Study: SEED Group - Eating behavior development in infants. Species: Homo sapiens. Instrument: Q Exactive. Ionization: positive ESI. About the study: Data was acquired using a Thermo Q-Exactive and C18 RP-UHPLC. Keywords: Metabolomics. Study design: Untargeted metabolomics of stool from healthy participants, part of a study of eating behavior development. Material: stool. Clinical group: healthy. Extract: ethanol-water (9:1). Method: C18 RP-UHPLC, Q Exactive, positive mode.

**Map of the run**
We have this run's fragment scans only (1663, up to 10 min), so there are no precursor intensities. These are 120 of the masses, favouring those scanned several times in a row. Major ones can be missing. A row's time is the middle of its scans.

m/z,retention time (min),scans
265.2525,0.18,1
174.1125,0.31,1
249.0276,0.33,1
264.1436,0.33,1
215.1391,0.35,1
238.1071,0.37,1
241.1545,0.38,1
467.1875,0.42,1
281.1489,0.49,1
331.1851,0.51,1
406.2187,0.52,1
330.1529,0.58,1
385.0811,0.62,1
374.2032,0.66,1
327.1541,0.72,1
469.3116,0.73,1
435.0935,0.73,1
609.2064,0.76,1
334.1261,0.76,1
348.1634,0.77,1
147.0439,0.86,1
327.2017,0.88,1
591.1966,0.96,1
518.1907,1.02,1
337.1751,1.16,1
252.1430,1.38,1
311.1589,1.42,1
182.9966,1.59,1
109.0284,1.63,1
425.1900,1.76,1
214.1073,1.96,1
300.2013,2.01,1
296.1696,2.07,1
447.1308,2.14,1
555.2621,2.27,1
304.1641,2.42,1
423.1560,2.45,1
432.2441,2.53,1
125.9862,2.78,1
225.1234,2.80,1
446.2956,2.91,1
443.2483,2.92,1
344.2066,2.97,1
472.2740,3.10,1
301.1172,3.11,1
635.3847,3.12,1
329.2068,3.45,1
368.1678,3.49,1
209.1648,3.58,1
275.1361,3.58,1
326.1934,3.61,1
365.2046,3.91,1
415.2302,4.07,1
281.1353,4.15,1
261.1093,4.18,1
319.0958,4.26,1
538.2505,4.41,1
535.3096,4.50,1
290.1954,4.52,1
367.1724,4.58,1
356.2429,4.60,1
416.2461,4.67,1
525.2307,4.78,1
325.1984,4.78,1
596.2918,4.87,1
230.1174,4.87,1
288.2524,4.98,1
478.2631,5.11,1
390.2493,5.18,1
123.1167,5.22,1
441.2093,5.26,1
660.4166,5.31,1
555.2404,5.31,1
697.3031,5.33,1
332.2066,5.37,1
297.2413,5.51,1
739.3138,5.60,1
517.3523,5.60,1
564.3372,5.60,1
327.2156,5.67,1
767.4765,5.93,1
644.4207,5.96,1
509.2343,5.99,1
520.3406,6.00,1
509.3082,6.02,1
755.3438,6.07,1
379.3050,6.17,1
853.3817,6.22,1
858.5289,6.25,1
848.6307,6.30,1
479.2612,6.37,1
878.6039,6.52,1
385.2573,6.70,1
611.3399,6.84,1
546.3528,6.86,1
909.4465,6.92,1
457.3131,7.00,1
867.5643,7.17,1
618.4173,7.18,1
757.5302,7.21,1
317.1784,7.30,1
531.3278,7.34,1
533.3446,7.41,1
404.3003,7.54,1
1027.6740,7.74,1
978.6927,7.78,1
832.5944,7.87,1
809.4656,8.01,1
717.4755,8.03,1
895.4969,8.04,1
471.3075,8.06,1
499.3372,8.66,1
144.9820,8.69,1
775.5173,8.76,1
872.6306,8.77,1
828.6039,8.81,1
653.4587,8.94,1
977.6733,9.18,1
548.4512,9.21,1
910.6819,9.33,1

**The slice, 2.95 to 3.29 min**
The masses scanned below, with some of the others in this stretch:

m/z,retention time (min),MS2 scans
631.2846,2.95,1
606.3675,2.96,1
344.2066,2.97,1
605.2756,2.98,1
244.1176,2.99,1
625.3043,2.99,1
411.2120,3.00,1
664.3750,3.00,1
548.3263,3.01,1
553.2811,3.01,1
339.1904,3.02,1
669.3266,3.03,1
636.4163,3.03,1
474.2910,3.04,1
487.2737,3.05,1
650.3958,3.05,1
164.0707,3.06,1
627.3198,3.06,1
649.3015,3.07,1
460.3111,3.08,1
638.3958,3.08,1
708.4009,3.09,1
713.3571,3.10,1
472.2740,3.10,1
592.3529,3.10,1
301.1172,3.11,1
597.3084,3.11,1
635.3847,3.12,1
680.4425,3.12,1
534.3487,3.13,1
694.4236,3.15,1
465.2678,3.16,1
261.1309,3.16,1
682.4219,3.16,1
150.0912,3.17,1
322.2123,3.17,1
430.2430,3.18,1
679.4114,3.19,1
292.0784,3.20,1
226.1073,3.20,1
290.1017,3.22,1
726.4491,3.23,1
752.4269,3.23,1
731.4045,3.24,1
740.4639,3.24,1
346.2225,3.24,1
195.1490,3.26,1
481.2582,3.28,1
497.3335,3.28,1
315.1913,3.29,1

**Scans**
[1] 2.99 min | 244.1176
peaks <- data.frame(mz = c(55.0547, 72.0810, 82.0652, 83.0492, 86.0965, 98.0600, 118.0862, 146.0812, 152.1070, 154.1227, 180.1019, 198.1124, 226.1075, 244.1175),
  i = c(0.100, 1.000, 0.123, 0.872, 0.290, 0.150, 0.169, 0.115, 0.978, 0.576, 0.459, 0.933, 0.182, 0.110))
C11H18NO5+; most likely C11H17NO5 as [M+H]+. No structure assigned. (p = 0.94). Class: Carboxylic acids and derivatives.
Peak formulas, by exact mass: 244.1175 C11H18NO5+ (precursor); 226.1075 C11H16NO4+; 198.1124 C10H16NO3+; 180.1019 C10H14NO2+; 154.1227 C9H16NO+; 152.1070 C9H14NO+; 146.0812 C6H12NO3+; 118.0862 C5H12NO2+; 98.0600 C5H8NO+; 86.0965 C5H12N+; 83.0492 C5H7O+; 82.0652 C5H8N+; 72.0810 C4H10N+; 55.0547 C4H7+
Structure candidates for C11H17NO5 [M+H]+, most likely first: CC(C)C(NC(=O)CC=CCC(=O)O)C(=O)O (in silico) (13%); CC(C(=O)O)=C(C)C(=O)NC(C(=O)O)C(C)C (10%); none of these (77%)

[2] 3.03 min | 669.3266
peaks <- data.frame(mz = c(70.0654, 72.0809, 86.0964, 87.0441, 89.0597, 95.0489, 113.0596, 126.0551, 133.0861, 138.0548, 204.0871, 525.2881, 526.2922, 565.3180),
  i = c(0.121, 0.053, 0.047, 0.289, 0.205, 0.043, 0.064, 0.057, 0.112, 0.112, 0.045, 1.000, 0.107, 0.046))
Best ion formula, uncertain: C38H45N4O7+. (p = 0.59).
Peak formulas, by exact mass: 204.0871 C8H14NO5+; 138.0548 C7H8NO2+; 126.0551 C6H8NO2+; 113.0596 C6H9O2+; 95.0489 C6H7O+; 87.0441 C4H7O2+; 86.0964 C5H12N+; 72.0809 C4H10N+; 70.0654 C4H8N+

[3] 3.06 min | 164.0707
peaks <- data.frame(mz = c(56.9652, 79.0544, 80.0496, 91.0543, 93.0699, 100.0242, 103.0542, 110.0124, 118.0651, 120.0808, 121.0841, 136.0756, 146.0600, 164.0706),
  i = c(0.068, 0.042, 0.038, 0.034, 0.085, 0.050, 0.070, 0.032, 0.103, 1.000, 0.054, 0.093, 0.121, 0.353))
C9H10NO2+; most likely C9H9NO2 as [M+H]+. No structure assigned. (p = 0.75).
Peak formulas, by exact mass: 164.0706 C9H10NO2+ (precursor); 146.0600 C9H8NO+; 136.0756 C8H10NO+; 120.0808 C8H10N+; 118.0651 C8H8N+; 103.0542 C8H7+; 93.0699 C7H9+; 79.0544 C6H7+

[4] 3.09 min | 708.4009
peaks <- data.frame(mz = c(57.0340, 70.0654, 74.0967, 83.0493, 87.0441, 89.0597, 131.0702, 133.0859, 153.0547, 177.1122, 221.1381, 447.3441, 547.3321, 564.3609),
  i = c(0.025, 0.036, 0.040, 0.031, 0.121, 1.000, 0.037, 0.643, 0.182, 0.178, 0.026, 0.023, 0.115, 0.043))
By mass alone: 153.0547 C8H9O3+, 89.0597 C4H9O2+, 87.0441 C4H7O2+.

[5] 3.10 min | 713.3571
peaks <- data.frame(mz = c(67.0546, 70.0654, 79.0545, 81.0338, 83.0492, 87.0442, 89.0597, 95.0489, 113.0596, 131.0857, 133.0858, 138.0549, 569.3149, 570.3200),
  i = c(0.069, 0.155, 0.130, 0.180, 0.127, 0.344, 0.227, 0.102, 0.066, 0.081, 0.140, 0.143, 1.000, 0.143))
By mass alone: 138.0549 C7H8NO2+, 131.0857 C10H11+, 113.0596 C6H9O2+, 89.0597 C4H9O2+, 87.0442 C4H7O2+, 83.0492 C5H7O+, 81.0338 C5H5O+, 79.0545 C6H7+, 70.0654 C4H8N+, 67.0546 C5H7+.

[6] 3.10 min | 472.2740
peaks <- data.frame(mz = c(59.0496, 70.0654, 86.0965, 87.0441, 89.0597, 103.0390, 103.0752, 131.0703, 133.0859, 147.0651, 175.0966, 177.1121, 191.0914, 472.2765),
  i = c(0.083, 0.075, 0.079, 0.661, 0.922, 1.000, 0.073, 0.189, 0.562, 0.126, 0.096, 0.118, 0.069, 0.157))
C20H42NO11+; most likely C20H38O11 as [M+NH4]+. No structure assigned. (p = 0.85).
Peak formulas, by exact mass: 472.2765 C20H42NO11+ (precursor); 191.0914 C8H15O5+; 177.1121 C8H17O4+; 175.0966 C8H15O4+; 147.0651 C6H11O4+; 131.0703 C6H11O3+; 103.0752 C5H11O2+; 103.0390 C4H7O3+; 89.0597 C4H9O2+; 87.0441 C4H7O2+; 59.0496 C3H7O+
Structure candidates for C20H38O11 [M+NH4]+, most likely first: O=C1COCCOCCOCCOCCOCCOCCOCCOCCOCCO1 (in silico) (15%); C=COCCOCCOCCOCCOCCOCCOCCOCCOCC(=O)O (3%); none of these (82%)

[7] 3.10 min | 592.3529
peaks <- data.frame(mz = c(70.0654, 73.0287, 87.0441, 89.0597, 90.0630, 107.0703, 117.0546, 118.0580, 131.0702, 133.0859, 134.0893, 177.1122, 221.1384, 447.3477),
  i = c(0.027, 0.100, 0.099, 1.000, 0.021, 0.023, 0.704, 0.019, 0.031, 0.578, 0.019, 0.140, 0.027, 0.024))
Likely COC(=O)COCCOCCOCCOCCOCCOCCOCCOCCOCCOCCOCCO (C25H50O14, [M+NH4]+). (p = 0.72). Class: Carboxylic acids and derivatives.
Peak formulas, by exact mass: 177.1122 C8H17O4+; 117.0546 C5H9O3+; 89.0597 C4H9O2+; 87.0441 C4H7O2+; 73.0287 C3H5O2+
Structure candidates for C25H50O14 [M+NH4]+, most likely first: COC(=O)COCCOCCOCCOCCOCCOCCOCCOCCOCCOCCOCCO (72%); none of these (28%)

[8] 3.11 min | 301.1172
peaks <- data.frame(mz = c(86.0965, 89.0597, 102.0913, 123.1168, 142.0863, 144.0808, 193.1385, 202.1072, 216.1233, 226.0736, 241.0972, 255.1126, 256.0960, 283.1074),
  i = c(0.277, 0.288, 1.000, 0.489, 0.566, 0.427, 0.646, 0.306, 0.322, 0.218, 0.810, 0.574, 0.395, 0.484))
Best ion formula, uncertain: C16H17N2O4+. (p = 0.79).
Peak formulas, by exact mass: 283.1074 C16H15N2O3+; 256.0960 C15H14NO3+; 255.1126 C15H15N2O2+; 241.0972 C14H13N2O2+; 226.0736 C13H10N2O2+•; 144.0808 C10H10N+; 142.0863 C7H12NO2+

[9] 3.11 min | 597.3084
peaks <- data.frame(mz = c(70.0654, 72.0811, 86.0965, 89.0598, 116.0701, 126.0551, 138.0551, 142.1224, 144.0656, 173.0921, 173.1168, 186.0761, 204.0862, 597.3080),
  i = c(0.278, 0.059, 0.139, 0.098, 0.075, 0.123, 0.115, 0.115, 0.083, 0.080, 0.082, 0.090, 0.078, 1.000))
Comes out with scan 7, and together they fit one molecule, C25H50O14, as [M+NH4]+ there and [M+Na]+ here. Without that clue: By mass alone: 173.0921 C7H13N2O3+, 144.0656 C6H10NO3+, 138.0551 C7H8NO2+, 126.0551 C6H8NO2+, 116.0701 C5H10NO2+, 89.0598 C4H9O2+, 86.0965 C5H12N+, 72.0811 C4H10N+, 70.0654 C4H8N+. Tentative formulas, best first: C23H45N6O12+ 0.20.

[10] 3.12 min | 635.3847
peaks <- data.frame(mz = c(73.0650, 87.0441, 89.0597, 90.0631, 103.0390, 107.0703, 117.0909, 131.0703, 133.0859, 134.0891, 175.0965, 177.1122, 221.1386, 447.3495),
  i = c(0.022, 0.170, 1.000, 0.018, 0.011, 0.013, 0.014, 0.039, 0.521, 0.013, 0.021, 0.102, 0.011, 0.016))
Likely HO-PEG14-OH, OCCOCCOCCOCCOCCOCCOCCOCCOCCOCCOCCOCCOCCOCCO (C28H58O15, [M+H]+). (p = 0.83). Class: Organooxygen compounds.
Peak formulas, by exact mass: 177.1122 C8H17O4+; 89.0597 C4H9O2+; 87.0441 C4H7O2+
Structure candidates for C28H58O15 [M+H]+, most likely first: HO-PEG14-OH, OCCOCCOCCOCCOCCOCCOCCOCCOCCOCCOCCOCCOCCOCCO (83%); none of these (17%)

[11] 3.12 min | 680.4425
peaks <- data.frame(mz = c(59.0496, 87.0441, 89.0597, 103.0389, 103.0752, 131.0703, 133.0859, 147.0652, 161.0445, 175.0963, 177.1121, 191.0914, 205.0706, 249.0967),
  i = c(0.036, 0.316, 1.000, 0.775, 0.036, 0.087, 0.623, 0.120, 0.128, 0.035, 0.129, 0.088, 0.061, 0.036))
C30H66NO15+; most likely C30H62O15 as [M+NH4]+. No structure assigned. (p = 0.81).
Peak formulas, by exact mass: 205.0706 C8H13O6+; 191.0914 C8H15O5+; 177.1121 C8H17O4+; 161.0445 C6H9O5+; 147.0652 C6H11O4+; 131.0703 C6H11O3+; 103.0389 C4H7O3+; 89.0597 C4H9O2+; 87.0441 C4H7O2+

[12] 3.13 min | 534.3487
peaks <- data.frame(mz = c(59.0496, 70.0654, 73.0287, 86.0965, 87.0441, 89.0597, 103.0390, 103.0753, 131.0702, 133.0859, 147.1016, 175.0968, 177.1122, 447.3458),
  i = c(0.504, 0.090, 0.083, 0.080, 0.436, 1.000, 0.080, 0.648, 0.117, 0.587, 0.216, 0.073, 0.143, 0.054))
Likely COCCOCCOCCOCCOCCOCCOCCOCCOCCOCCOCCO (C23H48O12, [M+NH4]+). (p = 0.71). Class: Organooxygen compounds.
Peak formulas, by exact mass: 177.1122 C8H17O4+; 175.0968 C8H15O4+; 147.1016 C7H15O3+; 131.0702 C6H11O3+; 103.0753 C5H11O2+; 103.0390 C4H7O3+; 89.0597 C4H9O2+; 87.0441 C4H7O2+; 73.0287 C3H5O2+; 59.0496 C3H7O+
Structure candidates for C23H48O12 [M+NH4]+, most likely first: COCCOCCOCCOCCOCCOCCOCCOCCOCCOCCOCCO (71%); none of these (29%)

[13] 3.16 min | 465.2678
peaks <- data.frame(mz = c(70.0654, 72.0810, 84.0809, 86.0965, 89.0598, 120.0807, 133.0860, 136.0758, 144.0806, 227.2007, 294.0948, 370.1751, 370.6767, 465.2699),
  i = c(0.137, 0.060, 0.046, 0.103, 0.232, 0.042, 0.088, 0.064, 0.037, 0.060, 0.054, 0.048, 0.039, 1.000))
Best ion formula, uncertain: C23H37N4O6+. This scan alone may not settle the call. (p = 0.62).
Peak formulas, by exact mass: 465.2699 C23H37N4O6+ (precursor); 370.1751 C20H24N3O4+; 294.0948 C12H14N4O5+•; 227.2007 C14H27O2+; 144.0806 C10H10N+; 136.0758 C8H10NO+; 120.0807 C8H10N+; 86.0965 C5H12N+; 84.0809 C5H10N+; 72.0810 C4H10N+; 70.0654 C4H8N+

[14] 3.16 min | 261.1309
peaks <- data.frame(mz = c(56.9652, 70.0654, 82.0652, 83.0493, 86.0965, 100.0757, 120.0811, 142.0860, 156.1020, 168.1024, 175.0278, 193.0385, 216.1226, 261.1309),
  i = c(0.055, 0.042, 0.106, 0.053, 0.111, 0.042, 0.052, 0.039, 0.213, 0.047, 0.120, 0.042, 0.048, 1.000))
By mass alone: 168.1024 C9H14NO2+, 156.1020 C8H14NO2+, 120.0811 C8H10N+, 100.0757 C5H10NO+, 86.0965 C5H12N+, 83.0493 C5H7O+, 82.0652 C5H8N+, 70.0654 C4H8N+.

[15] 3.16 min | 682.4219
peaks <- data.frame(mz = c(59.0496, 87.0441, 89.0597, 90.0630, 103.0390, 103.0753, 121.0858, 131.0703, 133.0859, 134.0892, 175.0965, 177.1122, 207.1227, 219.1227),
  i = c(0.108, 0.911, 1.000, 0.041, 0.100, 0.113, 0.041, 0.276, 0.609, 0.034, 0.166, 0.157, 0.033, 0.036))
C29H64NO16+; most likely C29H60O16 as [M+NH4]+. No structure assigned. (p = 0.76).
Peak formulas, by exact mass: 177.1122 C8H17O4+; 175.0965 C8H15O4+; 131.0703 C6H11O3+; 121.0858 C5H13O3+; 103.0753 C5H11O2+; 103.0390 C4H7O3+; 89.0597 C4H9O2+; 87.0441 C4H7O2+; 59.0496 C3H7O+

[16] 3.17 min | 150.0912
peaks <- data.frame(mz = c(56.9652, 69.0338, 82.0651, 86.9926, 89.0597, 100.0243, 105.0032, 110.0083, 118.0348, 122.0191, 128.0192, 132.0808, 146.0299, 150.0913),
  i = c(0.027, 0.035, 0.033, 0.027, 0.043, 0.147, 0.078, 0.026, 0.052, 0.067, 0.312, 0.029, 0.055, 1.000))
Best ion formula, uncertain: C9H12NO+. The call may need more than this one scan.

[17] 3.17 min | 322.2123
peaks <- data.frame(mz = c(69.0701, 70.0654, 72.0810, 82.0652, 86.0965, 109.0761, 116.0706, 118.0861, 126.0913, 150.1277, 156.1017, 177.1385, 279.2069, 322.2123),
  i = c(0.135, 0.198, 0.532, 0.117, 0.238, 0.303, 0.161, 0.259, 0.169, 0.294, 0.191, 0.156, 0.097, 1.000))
Precursor loses HNCO to 279.2069. Tentative formulas, best first: C17H28N3O3+ 0.70. The first would be C17H27N3O3 as [M+H]+. Assuming C17H28N3O3+: peaks explained: 279.2069 C16H27N2O2+, 177.1385 C11H17N2+, 156.1017 C8H14NO2+, 150.1277 C10H16N+, 126.0913 C7H12NO+, 118.0861 C5H12NO2+, 116.0706 C5H10NO2+, 109.0761 C6H9N2+, 86.0965 C5H12N+, 82.0652 C5H8N+, 72.0810 C4H10N+, 70.0654 C4H8N+, 69.0701 C5H9+.

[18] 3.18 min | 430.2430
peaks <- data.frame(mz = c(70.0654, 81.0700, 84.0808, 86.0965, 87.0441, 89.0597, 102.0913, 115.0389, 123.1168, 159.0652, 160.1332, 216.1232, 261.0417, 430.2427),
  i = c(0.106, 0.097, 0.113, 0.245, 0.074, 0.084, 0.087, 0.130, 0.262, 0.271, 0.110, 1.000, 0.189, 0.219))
Best ion formula, uncertain: C21H36NO8+. (p = 0.58).
Peak formulas, by exact mass: 430.2427 C21H36NO8+ (precursor); 216.1232 C10H18NO4+; 160.1332 C8H18NO2+; 159.0652 C7H11O4+; 123.1168 C9H15+; 115.0389 C5H7O3+; 102.0913 C5H12NO+; 89.0597 C4H9O2+; 87.0441 C4H7O2+; 86.0965 C5H12N+; 84.0808 C5H10N+; 81.0700 C6H9+; 70.0654 C4H8N+
Structure candidates for C21H35NO8 [M+H]+, most likely first: CC1(C)CC(OC(=O)CCCC(=O)O)CC(C)(C)N1CCOC(=O)CCCC(=O)O (in silico) (14%); none of these (86%)

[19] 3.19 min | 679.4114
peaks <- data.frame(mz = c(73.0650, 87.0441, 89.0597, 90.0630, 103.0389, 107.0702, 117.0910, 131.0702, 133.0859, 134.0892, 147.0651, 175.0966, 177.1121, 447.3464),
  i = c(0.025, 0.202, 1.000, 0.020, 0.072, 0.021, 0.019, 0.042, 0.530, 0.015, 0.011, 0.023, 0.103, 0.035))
Likely HO-PEG15-OH, OCCOCCOCCOCCOCCOCCOCCOCCOCCOCCOCCOCCOCCOCCOCCO (C30H62O16, [M+H]+). (p = 0.86). Class: Organooxygen compounds.
Peak formulas, by exact mass: 177.1121 C8H17O4+; 131.0702 C6H11O3+; 103.0389 C4H7O3+; 89.0597 C4H9O2+; 87.0441 C4H7O2+
Structure candidates for C30H62O16 [M+H]+, most likely first: HO-PEG15-OH, OCCOCCOCCOCCOCCOCCOCCOCCOCCOCCOCCOCCOCCOCCOCCO (86%); none of these (14%)

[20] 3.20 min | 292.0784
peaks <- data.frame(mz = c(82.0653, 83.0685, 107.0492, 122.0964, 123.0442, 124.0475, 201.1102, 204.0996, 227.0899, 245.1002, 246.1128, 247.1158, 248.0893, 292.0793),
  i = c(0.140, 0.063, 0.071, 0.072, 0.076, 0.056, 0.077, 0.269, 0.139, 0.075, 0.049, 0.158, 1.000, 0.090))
Best ion formula, uncertain: C12H15NNaO6+. (p = 0.59).
Peak formulas, by exact mass: 292.0793 C12H15NNaO6+ (precursor); 248.0893 C11H15NNaO4+; 204.0996 C10H15NNaO2+; 123.0442 C7H7O2+; 122.0964 C8H12N+; 107.0492 C7H7O+; 82.0653 C5H8N+

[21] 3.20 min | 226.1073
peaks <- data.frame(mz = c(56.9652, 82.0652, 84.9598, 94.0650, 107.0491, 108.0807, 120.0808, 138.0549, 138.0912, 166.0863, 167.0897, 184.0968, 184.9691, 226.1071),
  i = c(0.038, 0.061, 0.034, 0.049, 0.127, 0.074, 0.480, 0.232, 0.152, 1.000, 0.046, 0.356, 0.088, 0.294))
C11H16NO4+; most likely C11H15NO4 as [M+H]+. No structure assigned. (p = 0.92). Class: Carboxylic acids and derivatives.
Peak formulas, by exact mass: 226.1071 C11H16NO4+ (precursor); 184.0968 C9H14NO3+; 166.0863 C9H12NO2+; 138.0912 C8H12NO+; 138.0549 C7H8NO2+; 120.0808 C8H10N+; 108.0807 C7H10N+; 107.0491 C7H7O+; 94.0650 C6H8N+; 82.0652 C5H8N+

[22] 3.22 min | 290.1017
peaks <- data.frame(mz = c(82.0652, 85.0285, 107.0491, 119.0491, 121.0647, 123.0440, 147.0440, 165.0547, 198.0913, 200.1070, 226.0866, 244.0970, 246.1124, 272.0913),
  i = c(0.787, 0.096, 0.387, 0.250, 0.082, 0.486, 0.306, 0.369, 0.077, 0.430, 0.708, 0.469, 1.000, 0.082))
C15H16NO5+; most likely C15H15NO5 as [M+H]+. No structure assigned. (p = 1.00).
Peak formulas, by exact mass: 272.0913 C15H14NO4+; 246.1124 C14H16NO3+; 244.0970 C14H14NO3+; 226.0866 C14H12NO2+; 200.1070 C13H14NO+; 198.0913 C13H12NO+; 165.0547 C9H9O3+; 147.0440 C9H7O2+; 123.0440 C7H7O2+; 121.0647 C8H9O+; 119.0491 C8H7O+; 107.0491 C7H7O+; 85.0285 C4H5O2+; 82.0652 C5H8N+

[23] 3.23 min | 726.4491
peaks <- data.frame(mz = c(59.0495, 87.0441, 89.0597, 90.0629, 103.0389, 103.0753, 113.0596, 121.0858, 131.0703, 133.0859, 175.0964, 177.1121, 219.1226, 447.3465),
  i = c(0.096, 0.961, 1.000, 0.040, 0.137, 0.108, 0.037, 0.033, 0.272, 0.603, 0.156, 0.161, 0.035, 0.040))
C31H68NO17+; most likely C31H64O17 as [M+NH4]+. No structure assigned. (p = 0.71).
Peak formulas, by exact mass: 177.1121 C8H17O4+; 175.0964 C8H15O4+; 131.0703 C6H11O3+; 103.0753 C5H11O2+; 103.0389 C4H7O3+; 89.0597 C4H9O2+; 87.0441 C4H7O2+; 59.0495 C3H7O+

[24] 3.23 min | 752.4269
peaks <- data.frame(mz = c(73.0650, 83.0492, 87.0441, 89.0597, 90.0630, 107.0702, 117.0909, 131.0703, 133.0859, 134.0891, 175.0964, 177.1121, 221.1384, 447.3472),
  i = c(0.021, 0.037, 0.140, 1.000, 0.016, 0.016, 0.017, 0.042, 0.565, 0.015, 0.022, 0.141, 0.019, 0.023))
By mass alone: 89.0597 C4H9O2+, 87.0441 C4H7O2+.

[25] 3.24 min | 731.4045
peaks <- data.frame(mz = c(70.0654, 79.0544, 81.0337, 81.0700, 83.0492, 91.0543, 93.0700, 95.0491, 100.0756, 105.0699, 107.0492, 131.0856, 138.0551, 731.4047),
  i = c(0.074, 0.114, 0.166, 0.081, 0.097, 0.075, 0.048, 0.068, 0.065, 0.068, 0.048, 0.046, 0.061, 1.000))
Comes out with scan 23, and the two masses fit one molecule, C31H64O17, as [M+NH4]+ there and [M+Na]+ here. Going by this scan only: By mass alone: 138.0551 C7H8NO2+, 131.0856 C10H11+, 107.0492 C7H7O+, 105.0699 C8H9+, 100.0756 C5H10NO+, 95.0491 C6H7O+, 93.0700 C7H9+, 91.0543 C7H7+, 83.0492 C5H7O+, 81.0700 C6H9+, 81.0337 C5H5O+, 79.0544 C6H7+, 70.0654 C4H8N+.

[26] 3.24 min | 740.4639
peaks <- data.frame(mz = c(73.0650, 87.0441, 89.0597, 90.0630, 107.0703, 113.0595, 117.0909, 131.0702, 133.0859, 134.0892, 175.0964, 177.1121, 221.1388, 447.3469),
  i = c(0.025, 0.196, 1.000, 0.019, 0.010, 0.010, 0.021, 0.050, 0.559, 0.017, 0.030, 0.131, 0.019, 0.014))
Likely HO-PEG16-OH, OCCOCCOCCOCCOCCOCCOCCOCCOCCOCCOCCOCCOCCOCCOCCOCCO (C32H66O17, [M+NH4]+). (p = 0.84). Class: Organooxygen compounds.
Peak formulas, by exact mass: 177.1121 C8H17O4+; 131.0702 C6H11O3+; 89.0597 C4H9O2+; 87.0441 C4H7O2+
Structure candidates for C32H66O17 [M+NH4]+, most likely first: HO-PEG16-OH, OCCOCCOCCOCCOCCOCCOCCOCCOCCOCCOCCOCCOCCOCCOCCOCCO (84%); none of these (16%)

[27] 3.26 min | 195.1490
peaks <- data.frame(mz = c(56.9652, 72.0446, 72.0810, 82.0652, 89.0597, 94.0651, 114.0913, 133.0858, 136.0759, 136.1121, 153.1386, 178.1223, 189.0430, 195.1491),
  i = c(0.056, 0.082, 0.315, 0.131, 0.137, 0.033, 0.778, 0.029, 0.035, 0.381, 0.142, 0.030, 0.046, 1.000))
Composition C11H19N2O+; not identified further. (p = 0.99).
Peak formulas, by exact mass: 195.1491 C11H19N2O+ (precursor); 153.1386 C9H17N2+; 136.1121 C9H14N+; 136.0759 C8H10NO+; 114.0913 C6H12NO+; 94.0651 C6H8N+; 82.0652 C5H8N+; 72.0810 C4H10N+; 72.0446 C3H6NO+

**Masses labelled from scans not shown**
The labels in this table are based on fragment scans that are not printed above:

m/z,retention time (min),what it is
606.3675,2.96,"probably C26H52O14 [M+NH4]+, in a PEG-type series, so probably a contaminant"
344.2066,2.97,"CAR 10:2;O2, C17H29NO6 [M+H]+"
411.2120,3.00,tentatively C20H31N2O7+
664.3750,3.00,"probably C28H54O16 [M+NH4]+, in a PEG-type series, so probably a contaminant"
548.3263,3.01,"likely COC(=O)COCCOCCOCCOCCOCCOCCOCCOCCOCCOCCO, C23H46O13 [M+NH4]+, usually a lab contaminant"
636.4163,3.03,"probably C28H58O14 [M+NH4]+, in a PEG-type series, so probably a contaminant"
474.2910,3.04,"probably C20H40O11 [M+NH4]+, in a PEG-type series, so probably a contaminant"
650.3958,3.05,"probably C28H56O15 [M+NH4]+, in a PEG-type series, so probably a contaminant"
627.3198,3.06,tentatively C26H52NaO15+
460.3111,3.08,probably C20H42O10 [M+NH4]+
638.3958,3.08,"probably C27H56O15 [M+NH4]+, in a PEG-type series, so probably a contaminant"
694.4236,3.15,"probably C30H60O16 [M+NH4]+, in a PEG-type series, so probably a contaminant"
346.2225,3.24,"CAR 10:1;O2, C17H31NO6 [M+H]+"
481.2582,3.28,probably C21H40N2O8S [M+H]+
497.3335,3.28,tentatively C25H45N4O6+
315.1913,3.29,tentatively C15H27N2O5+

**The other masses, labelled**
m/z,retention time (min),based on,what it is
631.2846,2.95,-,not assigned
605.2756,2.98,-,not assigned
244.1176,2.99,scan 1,probably C11H17NO5 [M+H]+
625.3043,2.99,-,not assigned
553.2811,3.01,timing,"probably [M+Na]+ of the molecule that gives 548.3263 (likely COC(=O)COCCOCCOCCOCCOCCOCCOCCOCCOCCOCCO), usually a lab contaminant"
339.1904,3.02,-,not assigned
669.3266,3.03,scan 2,tentatively C38H45N4O7+
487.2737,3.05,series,"probably a PEG-type polymer or detergent, one of a series with steps of C2H4O"
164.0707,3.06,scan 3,probably C9H9NO2 [M+H]+
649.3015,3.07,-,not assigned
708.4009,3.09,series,"probably a PEG-type polymer or detergent, one of a series with steps of C2H4O"
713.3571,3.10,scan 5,not assigned
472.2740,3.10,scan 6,probably C20H38O11 [M+NH4]+
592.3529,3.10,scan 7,"likely COC(=O)COCCOCCOCCOCCOCCOCCOCCOCCOCCOCCOCCO, C25H50O14 [M+NH4]+, usually a lab contaminant"
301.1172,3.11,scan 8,tentatively C16H17N2O4+
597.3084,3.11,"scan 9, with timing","probably [M+Na]+ of the molecule that gives 592.3529 (likely COC(=O)COCCOCCOCCOCCOCCOCCOCCOCCOCCOCCOCCO), usually a lab contaminant"
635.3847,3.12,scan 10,"likely HO-PEG14-OH, C28H58O15 [M+H]+, usually a lab contaminant"
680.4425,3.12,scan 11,"probably C30H62O15 [M+NH4]+, in a PEG-type series, so probably a contaminant"
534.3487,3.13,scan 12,"likely COCCOCCOCCOCCOCCOCCOCCOCCOCCOCCOCCO, C23H48O12 [M+NH4]+, usually a lab contaminant"
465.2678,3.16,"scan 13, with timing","tentatively C23H37N4O6+, though it may just be [M+Na]+ of the molecule that gives 460.3111 (C20H42O10)"
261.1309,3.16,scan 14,not assigned
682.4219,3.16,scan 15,"probably C29H60O16 [M+NH4]+, in a PEG-type series, so probably a contaminant"
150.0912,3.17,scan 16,tentatively C9H12NO+
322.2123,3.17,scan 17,not assigned
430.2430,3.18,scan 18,tentatively C21H36NO8+
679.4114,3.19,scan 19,"likely HO-PEG15-OH, C30H62O16 [M+H]+, usually a lab contaminant"
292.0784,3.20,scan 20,tentatively C12H15NNaO6+
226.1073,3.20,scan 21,probably C11H15NO4 [M+H]+
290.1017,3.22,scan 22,probably C15H15NO5 [M+H]+
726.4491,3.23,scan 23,"probably C31H64O17 [M+NH4]+, in a PEG-type series, so probably a contaminant"
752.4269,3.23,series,"probably a PEG-type polymer or detergent, one of a series with steps of C2H4O"
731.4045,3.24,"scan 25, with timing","probably [M+Na]+ of the molecule that gives 726.4491 (C31H64O17), in a PEG-type series, so probably a contaminant"
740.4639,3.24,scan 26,"likely HO-PEG16-OH, C32H66O17 [M+NH4]+, usually a lab contaminant"
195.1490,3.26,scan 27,C11H19N2O+

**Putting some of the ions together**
- At 3.01 min, 2 masses probably come from one molecule, likely COC(=O)COCCOCCOCCOCCOCCOCCOCCOCCOCCOCCO (C23H46O13), usually a lab contaminant: 548.3263 [M+NH4]+ and 553.2811 [M+Na]+.
- At 3.10 min, 2 masses probably come from one molecule, likely COC(=O)COCCOCCOCCOCCOCCOCCOCCOCCOCCOCCOCCO (C25H50O14), usually a lab contaminant: 592.3529 [M+NH4]+ and 597.3084 [M+Na]+.
- At 3.23 min, 2 masses probably come from one molecule, C31H64O17, in a PEG-type series, so probably a contaminant: 726.4491 [M+NH4]+ and 731.4045 [M+Na]+.